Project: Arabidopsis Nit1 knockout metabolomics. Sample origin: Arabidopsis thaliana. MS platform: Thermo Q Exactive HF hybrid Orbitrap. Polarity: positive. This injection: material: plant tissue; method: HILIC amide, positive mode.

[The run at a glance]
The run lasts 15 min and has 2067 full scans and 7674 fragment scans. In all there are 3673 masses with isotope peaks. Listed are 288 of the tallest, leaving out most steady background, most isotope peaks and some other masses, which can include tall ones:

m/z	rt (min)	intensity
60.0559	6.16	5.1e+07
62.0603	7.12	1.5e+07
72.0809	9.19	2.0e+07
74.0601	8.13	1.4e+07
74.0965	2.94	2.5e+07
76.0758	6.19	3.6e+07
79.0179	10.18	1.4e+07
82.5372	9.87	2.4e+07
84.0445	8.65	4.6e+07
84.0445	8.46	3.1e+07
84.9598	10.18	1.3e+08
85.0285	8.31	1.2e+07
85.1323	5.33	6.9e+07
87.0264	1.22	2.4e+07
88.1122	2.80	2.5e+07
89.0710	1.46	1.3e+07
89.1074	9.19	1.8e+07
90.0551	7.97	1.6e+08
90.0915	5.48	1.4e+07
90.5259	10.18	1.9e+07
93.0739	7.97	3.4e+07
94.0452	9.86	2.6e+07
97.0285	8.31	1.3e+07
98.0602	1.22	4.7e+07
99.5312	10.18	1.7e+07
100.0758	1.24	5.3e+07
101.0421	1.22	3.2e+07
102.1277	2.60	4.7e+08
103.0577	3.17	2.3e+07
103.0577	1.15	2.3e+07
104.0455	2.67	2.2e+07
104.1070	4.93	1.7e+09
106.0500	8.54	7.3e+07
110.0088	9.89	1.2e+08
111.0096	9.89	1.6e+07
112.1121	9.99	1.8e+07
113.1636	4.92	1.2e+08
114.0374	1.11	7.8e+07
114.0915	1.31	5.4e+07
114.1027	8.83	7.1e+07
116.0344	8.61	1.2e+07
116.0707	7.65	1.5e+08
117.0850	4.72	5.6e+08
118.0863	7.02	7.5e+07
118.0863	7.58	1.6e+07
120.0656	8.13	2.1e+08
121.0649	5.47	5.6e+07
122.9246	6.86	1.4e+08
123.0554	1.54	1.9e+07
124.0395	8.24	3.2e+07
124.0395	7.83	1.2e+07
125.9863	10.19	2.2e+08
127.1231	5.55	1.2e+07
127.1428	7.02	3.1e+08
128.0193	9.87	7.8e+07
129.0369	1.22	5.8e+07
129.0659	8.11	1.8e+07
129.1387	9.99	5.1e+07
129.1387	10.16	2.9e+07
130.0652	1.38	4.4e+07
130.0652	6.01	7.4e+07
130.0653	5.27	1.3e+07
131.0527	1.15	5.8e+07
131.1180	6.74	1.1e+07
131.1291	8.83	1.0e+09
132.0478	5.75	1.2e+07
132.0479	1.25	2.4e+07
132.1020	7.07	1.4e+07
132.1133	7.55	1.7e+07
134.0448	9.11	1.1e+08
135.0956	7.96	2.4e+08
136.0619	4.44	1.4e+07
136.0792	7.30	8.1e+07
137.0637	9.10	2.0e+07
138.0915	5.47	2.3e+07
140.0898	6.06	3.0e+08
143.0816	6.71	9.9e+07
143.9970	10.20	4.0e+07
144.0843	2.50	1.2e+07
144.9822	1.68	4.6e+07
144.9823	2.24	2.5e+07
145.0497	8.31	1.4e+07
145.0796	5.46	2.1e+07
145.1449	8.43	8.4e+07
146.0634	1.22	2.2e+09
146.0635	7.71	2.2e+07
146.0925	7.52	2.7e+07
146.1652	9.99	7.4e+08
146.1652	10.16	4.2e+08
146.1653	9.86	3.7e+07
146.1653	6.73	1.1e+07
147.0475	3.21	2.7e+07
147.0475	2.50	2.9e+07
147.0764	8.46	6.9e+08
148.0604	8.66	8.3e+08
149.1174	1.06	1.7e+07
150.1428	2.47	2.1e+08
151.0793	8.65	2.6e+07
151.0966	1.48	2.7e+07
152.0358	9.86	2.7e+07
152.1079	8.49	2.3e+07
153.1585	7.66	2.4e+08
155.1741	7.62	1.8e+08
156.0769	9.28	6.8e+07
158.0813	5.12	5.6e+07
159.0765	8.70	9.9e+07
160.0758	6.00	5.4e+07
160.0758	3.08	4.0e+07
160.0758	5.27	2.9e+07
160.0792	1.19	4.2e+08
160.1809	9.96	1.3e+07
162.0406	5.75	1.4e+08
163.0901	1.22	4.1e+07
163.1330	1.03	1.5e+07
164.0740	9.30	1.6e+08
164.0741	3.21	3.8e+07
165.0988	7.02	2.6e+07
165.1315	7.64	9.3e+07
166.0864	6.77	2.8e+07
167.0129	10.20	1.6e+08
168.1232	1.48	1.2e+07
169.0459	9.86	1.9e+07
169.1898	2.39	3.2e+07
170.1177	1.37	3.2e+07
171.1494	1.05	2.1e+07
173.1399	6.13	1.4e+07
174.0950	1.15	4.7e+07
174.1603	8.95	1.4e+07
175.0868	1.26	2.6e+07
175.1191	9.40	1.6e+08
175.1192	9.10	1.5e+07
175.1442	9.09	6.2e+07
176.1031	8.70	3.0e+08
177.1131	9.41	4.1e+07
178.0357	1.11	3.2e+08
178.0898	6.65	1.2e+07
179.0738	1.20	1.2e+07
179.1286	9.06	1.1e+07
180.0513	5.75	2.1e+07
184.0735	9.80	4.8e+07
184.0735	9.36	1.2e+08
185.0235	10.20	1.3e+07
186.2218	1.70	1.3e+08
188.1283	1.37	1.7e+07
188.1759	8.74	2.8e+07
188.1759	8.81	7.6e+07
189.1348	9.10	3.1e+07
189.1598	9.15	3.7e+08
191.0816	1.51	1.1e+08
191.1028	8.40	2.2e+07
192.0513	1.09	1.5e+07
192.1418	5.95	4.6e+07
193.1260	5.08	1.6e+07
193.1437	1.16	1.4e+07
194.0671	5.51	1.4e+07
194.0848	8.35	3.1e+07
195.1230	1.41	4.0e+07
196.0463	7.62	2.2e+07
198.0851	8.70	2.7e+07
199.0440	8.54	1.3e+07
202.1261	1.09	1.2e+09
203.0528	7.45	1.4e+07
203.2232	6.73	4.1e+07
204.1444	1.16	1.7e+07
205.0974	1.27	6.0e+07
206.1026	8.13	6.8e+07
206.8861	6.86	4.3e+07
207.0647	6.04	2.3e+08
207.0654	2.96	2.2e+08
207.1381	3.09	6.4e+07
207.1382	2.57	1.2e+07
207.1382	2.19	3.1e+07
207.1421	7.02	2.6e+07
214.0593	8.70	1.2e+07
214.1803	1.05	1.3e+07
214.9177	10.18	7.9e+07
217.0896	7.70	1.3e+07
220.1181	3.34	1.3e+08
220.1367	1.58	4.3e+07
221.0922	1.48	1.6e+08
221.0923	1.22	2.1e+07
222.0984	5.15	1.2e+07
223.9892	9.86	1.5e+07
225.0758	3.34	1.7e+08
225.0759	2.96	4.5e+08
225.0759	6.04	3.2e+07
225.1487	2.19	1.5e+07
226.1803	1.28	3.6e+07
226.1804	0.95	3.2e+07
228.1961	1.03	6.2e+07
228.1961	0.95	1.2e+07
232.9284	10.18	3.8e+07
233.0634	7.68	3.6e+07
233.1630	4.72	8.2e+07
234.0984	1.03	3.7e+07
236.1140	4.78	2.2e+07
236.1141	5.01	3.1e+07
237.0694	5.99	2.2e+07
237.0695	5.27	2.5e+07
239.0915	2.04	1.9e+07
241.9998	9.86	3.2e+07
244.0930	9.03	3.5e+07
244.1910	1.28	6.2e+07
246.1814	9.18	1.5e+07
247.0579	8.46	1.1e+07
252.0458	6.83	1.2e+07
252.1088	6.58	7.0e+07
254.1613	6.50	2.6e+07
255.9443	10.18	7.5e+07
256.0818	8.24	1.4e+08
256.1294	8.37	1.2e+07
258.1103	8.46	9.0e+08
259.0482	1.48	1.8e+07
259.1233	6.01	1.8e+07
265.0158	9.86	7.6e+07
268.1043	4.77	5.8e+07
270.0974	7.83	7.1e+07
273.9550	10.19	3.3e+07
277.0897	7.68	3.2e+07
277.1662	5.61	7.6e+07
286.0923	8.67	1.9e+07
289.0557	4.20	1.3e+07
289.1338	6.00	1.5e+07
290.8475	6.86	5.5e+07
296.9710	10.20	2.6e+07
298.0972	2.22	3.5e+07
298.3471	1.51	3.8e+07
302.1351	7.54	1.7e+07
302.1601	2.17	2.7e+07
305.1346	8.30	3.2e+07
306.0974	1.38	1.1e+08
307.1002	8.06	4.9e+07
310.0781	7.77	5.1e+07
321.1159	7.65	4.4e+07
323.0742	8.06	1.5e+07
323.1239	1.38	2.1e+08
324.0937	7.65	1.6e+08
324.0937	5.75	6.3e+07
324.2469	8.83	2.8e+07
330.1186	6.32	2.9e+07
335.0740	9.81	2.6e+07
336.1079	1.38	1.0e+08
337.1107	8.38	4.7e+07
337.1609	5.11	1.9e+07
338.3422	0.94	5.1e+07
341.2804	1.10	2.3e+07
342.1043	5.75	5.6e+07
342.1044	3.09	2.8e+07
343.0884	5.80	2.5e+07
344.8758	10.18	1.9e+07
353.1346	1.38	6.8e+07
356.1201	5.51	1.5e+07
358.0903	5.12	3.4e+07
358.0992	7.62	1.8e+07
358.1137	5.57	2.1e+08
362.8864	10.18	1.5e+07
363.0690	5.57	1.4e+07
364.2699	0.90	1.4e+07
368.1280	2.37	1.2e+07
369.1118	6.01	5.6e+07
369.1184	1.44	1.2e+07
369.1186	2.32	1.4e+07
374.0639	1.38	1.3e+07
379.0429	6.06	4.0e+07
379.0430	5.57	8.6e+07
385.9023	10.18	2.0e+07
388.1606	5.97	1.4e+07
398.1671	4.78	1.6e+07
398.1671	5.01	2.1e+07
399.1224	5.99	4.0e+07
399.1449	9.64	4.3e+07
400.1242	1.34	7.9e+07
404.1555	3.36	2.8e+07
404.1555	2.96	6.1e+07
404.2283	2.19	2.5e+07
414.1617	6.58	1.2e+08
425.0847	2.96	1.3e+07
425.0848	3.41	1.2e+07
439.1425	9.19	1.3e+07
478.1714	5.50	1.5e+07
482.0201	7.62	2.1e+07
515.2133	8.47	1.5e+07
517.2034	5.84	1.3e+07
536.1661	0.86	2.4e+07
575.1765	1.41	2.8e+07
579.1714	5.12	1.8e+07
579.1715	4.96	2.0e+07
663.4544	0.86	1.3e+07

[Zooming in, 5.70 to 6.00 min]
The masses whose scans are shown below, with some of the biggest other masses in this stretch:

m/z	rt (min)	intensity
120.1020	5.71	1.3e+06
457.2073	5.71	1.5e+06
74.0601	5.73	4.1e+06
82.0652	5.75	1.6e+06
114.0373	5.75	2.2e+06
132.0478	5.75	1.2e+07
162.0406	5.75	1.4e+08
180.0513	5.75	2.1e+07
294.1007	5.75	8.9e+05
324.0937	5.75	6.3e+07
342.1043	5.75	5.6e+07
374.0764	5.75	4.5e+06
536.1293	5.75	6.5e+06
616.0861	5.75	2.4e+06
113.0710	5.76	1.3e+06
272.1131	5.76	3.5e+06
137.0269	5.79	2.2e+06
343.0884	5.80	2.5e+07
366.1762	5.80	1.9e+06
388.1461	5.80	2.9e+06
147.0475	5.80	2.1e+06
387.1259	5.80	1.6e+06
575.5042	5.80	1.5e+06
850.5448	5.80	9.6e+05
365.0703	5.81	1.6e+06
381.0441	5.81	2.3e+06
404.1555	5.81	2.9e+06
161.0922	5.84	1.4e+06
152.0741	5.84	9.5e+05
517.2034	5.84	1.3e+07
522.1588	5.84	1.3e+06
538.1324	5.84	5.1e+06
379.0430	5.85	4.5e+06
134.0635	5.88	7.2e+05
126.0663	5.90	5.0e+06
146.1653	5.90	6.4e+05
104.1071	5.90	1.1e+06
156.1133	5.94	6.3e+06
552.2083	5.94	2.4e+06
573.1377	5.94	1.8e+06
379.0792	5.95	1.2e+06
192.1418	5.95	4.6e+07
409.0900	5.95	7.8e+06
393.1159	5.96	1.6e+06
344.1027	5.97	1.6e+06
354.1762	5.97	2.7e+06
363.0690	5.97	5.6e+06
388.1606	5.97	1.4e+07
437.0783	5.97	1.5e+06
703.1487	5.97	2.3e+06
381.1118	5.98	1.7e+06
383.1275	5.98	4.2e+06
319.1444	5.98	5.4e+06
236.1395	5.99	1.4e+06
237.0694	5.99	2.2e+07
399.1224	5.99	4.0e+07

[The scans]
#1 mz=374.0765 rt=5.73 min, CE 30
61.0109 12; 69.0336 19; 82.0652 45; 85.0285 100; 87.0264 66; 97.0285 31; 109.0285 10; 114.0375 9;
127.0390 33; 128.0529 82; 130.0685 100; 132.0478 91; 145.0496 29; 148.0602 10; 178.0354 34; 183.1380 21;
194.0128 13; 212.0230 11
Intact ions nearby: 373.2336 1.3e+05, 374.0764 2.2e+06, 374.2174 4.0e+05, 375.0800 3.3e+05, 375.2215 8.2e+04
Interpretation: C12H24NO6S3+; most likely C12H23NO6S3 as [M+H]+. No structure assigned. Confidence 0.93. Likely class: Organooxygen compounds.
Structure candidates for C12H23NO6S3 [M+H]+, most likely first:
- CSCCCCC(=NSO)SC1OC(CO)C(O)C(O)C1O (in silico): 11%
- something else: 89%
Assigned peaks:
- 61.0109 C2H5S+
- 69.0336 C4H5O+
- 82.0652 C5H8N+
- 85.0285 C4H5O2+
- 87.0264 C4H7S+
- 97.0285 C5H5O2+
- 109.0285 C6H5O2+
- 114.0375 C5H8NS+
- 127.0390 C6H7O3+
- 128.0529 C6H10NS+
- 130.0685 C6H12NS+
- 132.0478 C5H10NOS+
- 145.0496 C6H9O4+
- 148.0602 C5H10NO4+
- 183.1380 C11H19O2+
- 194.0128 C5H8NO5S+
- 212.0230 C6H14NOS3+

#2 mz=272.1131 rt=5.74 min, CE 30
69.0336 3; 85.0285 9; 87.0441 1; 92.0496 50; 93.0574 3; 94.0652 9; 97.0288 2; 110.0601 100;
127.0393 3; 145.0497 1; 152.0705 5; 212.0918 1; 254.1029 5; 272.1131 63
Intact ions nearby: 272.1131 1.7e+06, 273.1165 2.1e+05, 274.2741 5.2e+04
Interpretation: C12H18NO6+; most likely C12H17NO6 as [M+H]+. No structure assigned. Confidence 0.98.
Assigned peaks:
- 85.0285 C4H5O2+
- 92.0496 C6H6N+
- 94.0652 C6H8N+
- 110.0601 C6H8NO+
- 152.0705 C8H10NO2+
- 254.1029 C12H16NO5+
- 272.1131 precursor

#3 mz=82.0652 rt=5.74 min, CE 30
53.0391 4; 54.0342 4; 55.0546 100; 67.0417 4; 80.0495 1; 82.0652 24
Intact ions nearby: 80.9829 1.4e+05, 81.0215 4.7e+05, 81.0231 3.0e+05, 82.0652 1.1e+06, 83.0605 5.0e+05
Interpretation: Elutes with scan 1, whose fragments include this mass, so it may be a piece broken off in the ion source. Going by this scan only: The ion is C5H8N+. Confidence 1.00. Likely class: Organonitrogen compounds.
Assigned peaks:
- 53.0391 C4H5+
- 54.0342 C3H4N+
- 55.0546 C4H7+
- 82.0652 precursor

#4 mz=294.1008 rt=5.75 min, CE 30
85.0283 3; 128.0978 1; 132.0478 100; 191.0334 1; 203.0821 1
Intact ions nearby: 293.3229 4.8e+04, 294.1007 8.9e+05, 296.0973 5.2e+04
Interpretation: C11H20NO6S+; most likely C11H19NO6S as [M+H]+. No structure assigned. Confidence 0.91.
Structure candidates for C11H19NO6S [M+H]+, most likely first:
- 3-butenyldesulfoglucosinolate, C=CCCC(=NO)SC1OC(CO)C(O)C(O)C1O: 46%
- something else: 54%
Assigned peaks:
- 132.0478 C5H10NOS+

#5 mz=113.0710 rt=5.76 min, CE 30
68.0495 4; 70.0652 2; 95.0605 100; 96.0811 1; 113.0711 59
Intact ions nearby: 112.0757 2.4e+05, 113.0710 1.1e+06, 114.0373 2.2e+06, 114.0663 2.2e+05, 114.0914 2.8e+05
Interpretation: C5H9N2O+; most likely C5H8N2O as [M+H]+. No structure assigned. Confidence 0.97. Likely class: Azoles.
Structure candidates for C5H8N2O [M+H]+, most likely first:
- OCCc1c[nH]cn1: 25%
- something else: 75%
Assigned peaks:
- 68.0495 C4H6N+
- 95.0605 C5H7N2+
- 113.0711 precursor

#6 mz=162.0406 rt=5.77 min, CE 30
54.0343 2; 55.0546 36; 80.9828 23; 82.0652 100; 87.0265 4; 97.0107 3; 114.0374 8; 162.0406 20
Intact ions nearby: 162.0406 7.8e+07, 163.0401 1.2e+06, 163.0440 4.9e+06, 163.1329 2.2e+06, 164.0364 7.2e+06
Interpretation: The ion is C6H12NS2+. Confidence 0.99.
Assigned peaks:
- 55.0546 C4H7+
- 80.9828 CH5S2+
- 82.0652 C5H8N+
- 114.0374 C5H8NS+
- 162.0406 precursor

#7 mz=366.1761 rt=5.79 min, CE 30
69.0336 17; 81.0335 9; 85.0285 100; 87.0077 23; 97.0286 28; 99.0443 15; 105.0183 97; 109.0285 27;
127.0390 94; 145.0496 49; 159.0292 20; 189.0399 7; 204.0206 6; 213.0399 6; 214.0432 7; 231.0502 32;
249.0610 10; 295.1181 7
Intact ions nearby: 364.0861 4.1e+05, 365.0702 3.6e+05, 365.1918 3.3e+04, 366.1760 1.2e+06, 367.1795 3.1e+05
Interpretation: C15H28NO9+; most likely C15H24O9 as [M+NH4]+. No structure assigned. Confidence 0.99.
Structure candidates for C15H24O9 [M+NH4]+, most likely first:
- CCC=CCCOC1OC(COC(=O)CC(=O)O)C(O)C(O)C1O: 43%
- something else: 57%
Assigned peaks:
- 69.0336 C4H5O+
- 81.0335 C5H5O+
- 85.0285 C4H5O2+
- 87.0077 C3H3O3+
- 97.0286 C5H5O2+
- 99.0443 C5H7O2+
- 105.0183 C3H5O4+
- 109.0285 C6H5O2+
- 127.0390 C6H7O3+
- 145.0496 C6H9O4+
- 159.0292 C6H7O5+
- 189.0399 C7H9O6+
- 249.0610 C9H13O8+
- 295.1181 C15H19O6+

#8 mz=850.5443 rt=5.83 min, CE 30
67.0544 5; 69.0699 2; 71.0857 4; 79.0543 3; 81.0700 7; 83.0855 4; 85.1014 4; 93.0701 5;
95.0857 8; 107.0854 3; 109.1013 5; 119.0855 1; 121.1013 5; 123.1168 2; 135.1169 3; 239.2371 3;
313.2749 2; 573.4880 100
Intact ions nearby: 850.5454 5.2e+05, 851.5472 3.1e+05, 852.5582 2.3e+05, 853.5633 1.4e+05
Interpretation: phosphatidylinositol; PI 34:3; C43H77O13P; [M+NH4]+.
Assigned peaks:
- 67.0544 C5H7+
- 71.0857 C5H11+
- 81.0700 C6H9+
- 93.0701 C7H9+
- 95.0857 C7H11+
- 109.1013 C8H13+
- 121.1013 C9H13+
- 573.4880 C37H65O4+

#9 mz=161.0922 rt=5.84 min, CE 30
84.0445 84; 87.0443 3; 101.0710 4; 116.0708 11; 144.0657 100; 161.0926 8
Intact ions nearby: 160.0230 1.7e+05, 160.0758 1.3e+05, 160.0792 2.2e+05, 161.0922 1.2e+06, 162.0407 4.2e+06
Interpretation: The ion is C6H13N2O3+. Confidence 1.00. Likely class: Carboxylic acids and derivatives.
Assigned peaks:
- 84.0445 C4H6NO+
- 101.0710 C4H9N2O+
- 116.0708 C5H10NO2+
- 144.0657 C6H10NO3+
- 161.0926 precursor

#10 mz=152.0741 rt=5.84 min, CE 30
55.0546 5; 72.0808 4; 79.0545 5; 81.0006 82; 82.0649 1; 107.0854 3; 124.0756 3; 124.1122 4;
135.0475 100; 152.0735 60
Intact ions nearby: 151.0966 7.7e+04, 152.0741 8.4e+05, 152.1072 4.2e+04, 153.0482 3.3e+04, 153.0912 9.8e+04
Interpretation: The ion is C5H14NO2S+. Confidence 1.00. Likely class: Sulfonyls.
Assigned peaks:
- 55.0546 C4H7+
- 72.0808 C4H10N+
- 81.0006 CH5O2S+
- 135.0475 C5H11O2S+
- 152.0735 precursor

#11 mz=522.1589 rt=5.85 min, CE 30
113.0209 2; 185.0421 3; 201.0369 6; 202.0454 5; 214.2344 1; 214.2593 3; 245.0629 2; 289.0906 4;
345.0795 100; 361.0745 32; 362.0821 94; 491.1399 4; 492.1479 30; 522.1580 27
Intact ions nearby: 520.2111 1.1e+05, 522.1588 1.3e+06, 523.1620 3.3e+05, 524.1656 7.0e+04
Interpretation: C22H29NNaO12+; most likely C22H29NO12 as [M+Na]+. No structure assigned. Confidence 0.97.
Structure candidates for C22H29NO12 [M+Na]+, most likely first:
- COn1cc(CC2(O)C(=O)OC(C(CO)OC3OC(CO)C(O)C(O)C3O)C2O)c2ccccc21: 44%
- COn1cc(CC2(O)C(=O)OC(C(O)COC3OC(CO)C(O)C(O)C3O)C2O)c2ccccc21 (in silico): 4%
- something else: 52%
Assigned peaks:
- 201.0369 C6H10NaO6+
- 345.0795 C12H18NaO10+
- 361.0745 C12H18NaO11+
- 492.1479 C21H27NNaO11+
- 522.1580 precursor

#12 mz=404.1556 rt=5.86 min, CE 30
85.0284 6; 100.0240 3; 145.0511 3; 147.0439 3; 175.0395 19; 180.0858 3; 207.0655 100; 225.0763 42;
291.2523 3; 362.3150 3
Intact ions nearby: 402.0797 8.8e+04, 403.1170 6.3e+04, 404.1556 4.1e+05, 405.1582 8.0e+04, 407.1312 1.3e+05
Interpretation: Tentatively Sinapic acid O-glucoside, COc1cc(C=CC(=O)O)cc(OC)c1OC1OC(CO)C(O)C(O)C1O or a related isomer (C17H22O10, [M+NH4]+). Confidence 0.52. Likely class: Organooxygen compounds.
Structure candidates for C17H22O10 [M+NH4]+, most likely first:
- Sinapic acid O-glucoside, COc1cc(C=CC(=O)O)cc(OC)c1OC1OC(CO)C(O)C(O)C1O: 26%
- Sinapoylhexoside, COc1cc(C=CC(=O)OC2OC(CO)C(O)C(O)C2O)cc(OC)c1O: 26%
- something else: 48%
Assigned peaks:
- 85.0284 C4H5O2+
- 175.0395 C10H7O3+
- 207.0655 C11H11O4+
- 225.0763 C11H13O5+

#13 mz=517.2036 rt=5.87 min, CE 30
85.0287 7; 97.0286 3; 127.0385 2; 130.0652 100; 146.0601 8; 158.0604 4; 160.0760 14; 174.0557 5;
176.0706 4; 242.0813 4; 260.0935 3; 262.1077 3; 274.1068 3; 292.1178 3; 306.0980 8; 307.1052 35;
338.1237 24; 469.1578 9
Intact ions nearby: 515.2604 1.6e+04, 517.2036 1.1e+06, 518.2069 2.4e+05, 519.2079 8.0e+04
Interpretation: Appears at about the same time as scan 11, and the two masses fit one molecule, C22H29NO12, as [M+Na]+ there and [M+NH4]+ here. Tentatively O=C(O)Cc1cn(C2OC(CO)C(O)C(O)C2OC2OC(CO)C(O)C(O)C2O)c2ccccc12 or a related isomer (C22H29NO12, [M+NH4]+). Confidence 0.68.
Assigned peaks:
- 85.0287 C4H5O2+
- 130.0652 C9H8N+
- 146.0601 C9H8NO+
- 160.0760 C10H10NO+
- 174.0557 C10H8NO2+
- 306.0980 C15H16NO6+
- 307.1052 C15H17NO6+•
- 338.1237 C16H20NO7+

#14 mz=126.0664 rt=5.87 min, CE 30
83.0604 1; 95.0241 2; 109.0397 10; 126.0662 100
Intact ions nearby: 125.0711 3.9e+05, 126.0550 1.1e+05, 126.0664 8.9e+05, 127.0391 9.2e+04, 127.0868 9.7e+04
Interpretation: C5H8N3O+; most likely C5H7N3O as [M+H]+. No structure assigned. Confidence 1.00. Likely class: Diazines.
Structure candidates for C5H7N3O [M+H]+, most likely first:
- 3-Methylcytosine, Cn1c(N)ccnc1=O: 30%
- 2-methoxypyrimidin-4-amine, COc1nccc(N)n1: 4%
- something else: 66%
Assigned peaks:
- 83.0604 C4H7N2+
- 95.0241 C4H3N2O+
- 109.0397 C5H5N2O+
- 126.0662 precursor

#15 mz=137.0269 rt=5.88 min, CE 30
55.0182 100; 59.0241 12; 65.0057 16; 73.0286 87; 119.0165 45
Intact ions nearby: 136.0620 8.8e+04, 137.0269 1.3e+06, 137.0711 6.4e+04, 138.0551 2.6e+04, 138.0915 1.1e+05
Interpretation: [M+H]+ of C4H8O3S, probably 3-methylsulfinylpropanoic acid, C[S+]([O-])CCC(=O)O. Confidence 0.72. Likely class: Sulfoxides.
Structure candidates for C4H8O3S [M+H]+, most likely first:
- 3-methylsulfinylpropanoic acid, C[S+]([O-])CCC(=O)O: 72%
- something else: 28%
Assigned peaks:
- 55.0182 C3H3O+
- 65.0057 CH5OS+
- 73.0286 C3H5O2+
- 119.0165 C4H7O2S+

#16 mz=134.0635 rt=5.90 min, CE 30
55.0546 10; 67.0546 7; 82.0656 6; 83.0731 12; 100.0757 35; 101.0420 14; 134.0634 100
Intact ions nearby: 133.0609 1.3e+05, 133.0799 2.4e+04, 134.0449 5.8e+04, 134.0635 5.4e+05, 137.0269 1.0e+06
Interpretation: The ion is C5H12NOS+. Confidence 1.00.
Assigned peaks:
- 55.0546 C4H7+
- 67.0546 C5H7+
- 82.0656 C5H8N+
- 100.0757 C5H10NO+
- 134.0634 precursor

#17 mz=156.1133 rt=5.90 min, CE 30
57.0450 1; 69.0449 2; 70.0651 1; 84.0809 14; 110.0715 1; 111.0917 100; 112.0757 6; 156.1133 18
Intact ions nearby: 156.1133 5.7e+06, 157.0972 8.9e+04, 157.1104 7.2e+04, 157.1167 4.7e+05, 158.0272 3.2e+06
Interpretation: C7H14N3O+; most likely C7H13N3O as [M+H]+. No structure assigned. Confidence 0.71. Likely class: Carboxylic acids and derivatives.
Assigned peaks:
- 84.0809 C5H10N+
- 111.0917 C6H11N2+
- 112.0757 C6H10NO+
- 156.1133 precursor

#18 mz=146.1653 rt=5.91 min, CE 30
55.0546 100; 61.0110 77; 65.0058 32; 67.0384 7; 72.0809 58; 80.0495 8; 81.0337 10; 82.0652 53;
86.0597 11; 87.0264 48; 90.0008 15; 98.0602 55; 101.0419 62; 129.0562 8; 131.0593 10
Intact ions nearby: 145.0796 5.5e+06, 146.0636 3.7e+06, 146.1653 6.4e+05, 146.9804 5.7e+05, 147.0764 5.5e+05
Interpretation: [M+H]+ of C7H19N3; probably spermidine, NCCCCNCCCN or a near isomer. The spectrum may be mixed.

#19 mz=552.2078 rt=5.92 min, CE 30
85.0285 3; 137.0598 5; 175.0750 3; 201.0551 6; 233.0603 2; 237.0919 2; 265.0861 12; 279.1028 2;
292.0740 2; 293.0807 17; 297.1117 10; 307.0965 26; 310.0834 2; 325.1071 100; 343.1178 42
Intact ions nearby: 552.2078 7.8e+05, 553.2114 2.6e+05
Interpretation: C26H34NO12+; most likely C26H30O12 as [M+NH4]+. No structure assigned. Confidence 0.99.
Structure candidates for C26H30O12 [M+NH4]+, most likely first:
- COc1cc(C2Oc3c(OC)cc(C=CC(=O)OC4OC(CO)C(O)C(O)C4O)cc3C2CO)ccc1O (in silico): 6%
- Aegineoside, COc1cc(C2Oc3c(OC)cc(C=CC(=O)O)cc3C2CO)ccc1OC1OC(CO)C(O)C(O)C1O: 4%
- something else: 90%
Assigned peaks:
- 137.0598 C8H9O2+
- 201.0551 C12H9O3+
- 265.0861 C17H13O3+
- 293.0807 C18H13O4+
- 297.1117 C18H17O4+
- 325.1071 C19H17O5+
- 343.1178 C19H19O6+

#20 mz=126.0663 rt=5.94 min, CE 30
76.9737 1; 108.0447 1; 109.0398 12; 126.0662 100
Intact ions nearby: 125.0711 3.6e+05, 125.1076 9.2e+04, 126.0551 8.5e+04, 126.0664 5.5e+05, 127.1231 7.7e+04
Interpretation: C5H8N3O+; most likely C5H7N3O as [M+H]+. No structure assigned. Confidence 0.88.
Structure candidates for C5H7N3O [M+H]+, most likely first:
- 2-methoxypyrimidin-4-amine, COc1nccc(N)n1: 14%
- something else: 86%
Assigned peaks:
- 109.0398 C5H5N2O+
- 126.0662 precursor

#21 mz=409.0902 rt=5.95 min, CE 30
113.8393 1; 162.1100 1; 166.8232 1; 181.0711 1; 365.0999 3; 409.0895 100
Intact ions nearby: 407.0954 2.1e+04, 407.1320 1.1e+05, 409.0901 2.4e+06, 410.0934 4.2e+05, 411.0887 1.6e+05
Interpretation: C17H22KO9+; most likely C17H22O9 as [M+K]+. No structure assigned. Confidence 0.93. Likely class: Organooxygen compounds. This ion alone may not settle the call.
Assigned peaks:
- 181.0711 C6H13O6+
- 365.0999 C16H22KO7+
- 409.0895 precursor

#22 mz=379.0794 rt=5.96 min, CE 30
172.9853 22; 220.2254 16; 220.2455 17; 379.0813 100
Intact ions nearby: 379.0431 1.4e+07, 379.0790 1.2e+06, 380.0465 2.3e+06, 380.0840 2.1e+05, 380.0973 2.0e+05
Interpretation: The ion is C16H20KO8+. This ion alone may not settle the call. The spectrum may be mixed.

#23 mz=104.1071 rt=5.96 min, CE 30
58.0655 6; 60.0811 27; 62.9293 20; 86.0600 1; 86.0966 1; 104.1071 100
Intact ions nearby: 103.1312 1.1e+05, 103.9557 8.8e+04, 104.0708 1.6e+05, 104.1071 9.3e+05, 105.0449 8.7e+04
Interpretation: [M]+ of C5H14NO; probably Choline, C[N+](C)(C)CCO or a near isomer. Confidence 0.83. Likely class: Organonitrogen compounds.
Structure candidates for C5H14NO [M]+, most likely first:
- Choline, C[N+](C)(C)CCO: 46%
- something else: 54%
Assigned peaks:
- 58.0655 C3H8N+
- 60.0811 C3H10N+
- 86.0966 C5H12N+
- 104.1071 precursor

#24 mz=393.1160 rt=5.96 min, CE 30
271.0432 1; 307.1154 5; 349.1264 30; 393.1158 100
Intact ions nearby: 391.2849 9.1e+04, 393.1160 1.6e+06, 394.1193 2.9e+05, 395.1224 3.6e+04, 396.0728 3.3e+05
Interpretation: Appears at about the same time as scan 21, and the two masses fit one molecule, C17H22O9, as [M+K]+ there and [M+Na]+ here. The ion is then C17H22NaO9+.
Assigned peaks:
- 307.1154 C14H20NaO6+
- 349.1264 C16H22NaO7+
- 393.1158 precursor

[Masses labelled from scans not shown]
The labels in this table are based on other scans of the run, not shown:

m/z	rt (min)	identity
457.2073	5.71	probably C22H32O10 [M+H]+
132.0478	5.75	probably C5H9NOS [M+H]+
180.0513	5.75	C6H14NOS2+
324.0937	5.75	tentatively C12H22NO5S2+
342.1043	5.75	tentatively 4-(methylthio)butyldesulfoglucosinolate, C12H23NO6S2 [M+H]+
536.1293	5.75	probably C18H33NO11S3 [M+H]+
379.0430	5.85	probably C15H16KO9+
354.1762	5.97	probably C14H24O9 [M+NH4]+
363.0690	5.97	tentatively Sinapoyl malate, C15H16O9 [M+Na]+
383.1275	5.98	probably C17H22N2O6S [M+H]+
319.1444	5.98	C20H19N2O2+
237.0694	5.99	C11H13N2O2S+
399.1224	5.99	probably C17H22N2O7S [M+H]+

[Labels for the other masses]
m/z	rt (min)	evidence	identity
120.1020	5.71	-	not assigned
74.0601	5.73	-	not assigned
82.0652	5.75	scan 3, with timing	C5H8N+, probably an in-source fragment of the molecule that gives 374.0764 (C12H23NO6S3)
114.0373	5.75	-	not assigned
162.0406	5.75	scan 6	C6H12NS2+
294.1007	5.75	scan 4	probably C11H19NO6S [M+H]+
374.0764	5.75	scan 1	probably C12H23NO6S3 [M+H]+
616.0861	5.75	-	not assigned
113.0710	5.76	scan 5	probably C5H8N2O [M+H]+
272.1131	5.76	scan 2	probably C12H17NO6 [M+H]+
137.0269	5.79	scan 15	likely 3-methylsulfinylpropanoic acid, C4H8O3S [M+H]+
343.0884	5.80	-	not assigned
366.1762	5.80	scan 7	probably C15H24O9 [M+NH4]+
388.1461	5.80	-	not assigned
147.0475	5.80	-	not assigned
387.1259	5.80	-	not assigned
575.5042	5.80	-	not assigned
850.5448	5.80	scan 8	PI 34:3, C43H77O13P [M+NH4]+
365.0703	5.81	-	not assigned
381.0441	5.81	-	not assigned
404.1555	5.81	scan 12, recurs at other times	tentatively Sinapic acid O-glucoside or an isomer, C17H22O10 [M+NH4]+ (perhaps background, or a peak's tail)
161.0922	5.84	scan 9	C6H13N2O3+
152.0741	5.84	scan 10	C5H14NO2S+
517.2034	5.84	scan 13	tentatively O=C(O)Cc1cn(C2OC(CO)C(O)C(O)C2OC2OC(CO)C(O)C(O)C2O)c2ccccc12 or an isomer, C22H29NO12 [M+NH4]+
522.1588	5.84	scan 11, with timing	probably [M+Na]+ of the molecule that gives 517.2034 (C22H29NO12)
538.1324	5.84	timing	probably [M+K]+ of the molecule that gives 517.2034 (C22H29NO12)
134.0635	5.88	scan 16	C5H12NOS+
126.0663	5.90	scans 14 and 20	probably C5H7N3O [M+H]+
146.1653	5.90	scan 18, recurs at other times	likely spermidine or an isomer, C7H19N3 [M+H]+ (the spectrum may be mixed) (perhaps background, or a peak's tail)
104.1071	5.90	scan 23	likely Choline or an isomer, C5H14NO [M]+
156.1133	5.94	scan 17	probably C7H13N3O [M+H]+
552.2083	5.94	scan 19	probably C26H30O12 [M+NH4]+
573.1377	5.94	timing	probably [M+K]+ of the molecule that gives 552.2083 (C26H30O12)
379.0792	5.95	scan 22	probably C16H20KO8+ (the spectrum may be mixed)
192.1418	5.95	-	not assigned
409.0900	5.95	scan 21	probably C17H22O9 [M+K]+
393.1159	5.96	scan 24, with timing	probably [M+Na]+ of the molecule that gives 409.0900 (C17H22O9)
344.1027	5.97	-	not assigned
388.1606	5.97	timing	probably [M+NH4]+ of the molecule that gives 409.0900 (C17H22O9)
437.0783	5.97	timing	probably [M+K]+ of the molecule that gives 399.1224 (C17H22N2O7S)
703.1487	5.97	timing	probably [2M+Na]+ of the molecule that gives 363.0690 (tentatively Sinapoyl malate)
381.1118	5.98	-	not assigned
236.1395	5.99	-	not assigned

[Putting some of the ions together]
- At 5.75 min, 2 masses probably come from one molecule, C12H23NO6S3: 374.0764 [M+H]+ and 82.0652 fragment.
- At 5.84 min, 3 masses probably come from one molecule, tentatively O=C(O)Cc1cn(C2OC(CO)C(O)C(O)C2OC2OC(CO)C(O)C(O)C2O)c2ccccc12 or an isomer (C22H29NO12): 517.2034 [M+NH4]+, 522.1588 [M+Na]+ and 538.1324 [M+K]+.
- At 5.94 min, 2 masses probably come from one molecule, C26H30O12: 552.2083 [M+NH4]+ and 573.1377 [M+K]+.
- At 5.95 min, 3 masses probably come from one molecule, C17H22O9: 409.0900 [M+K]+, 393.1159 [M+Na]+ and 388.1606 [M+NH4]+.
- At 5.97 min, 2 masses probably come from one molecule, tentatively Sinapoyl malate (C15H16O9): 363.0690 [M+Na]+ and 703.1487 [2M+Na]+.
- At 5.99 min, 2 masses probably come from one molecule, C17H22N2O7S: 399.1224 [M+H]+ and 437.0783 [M+K]+.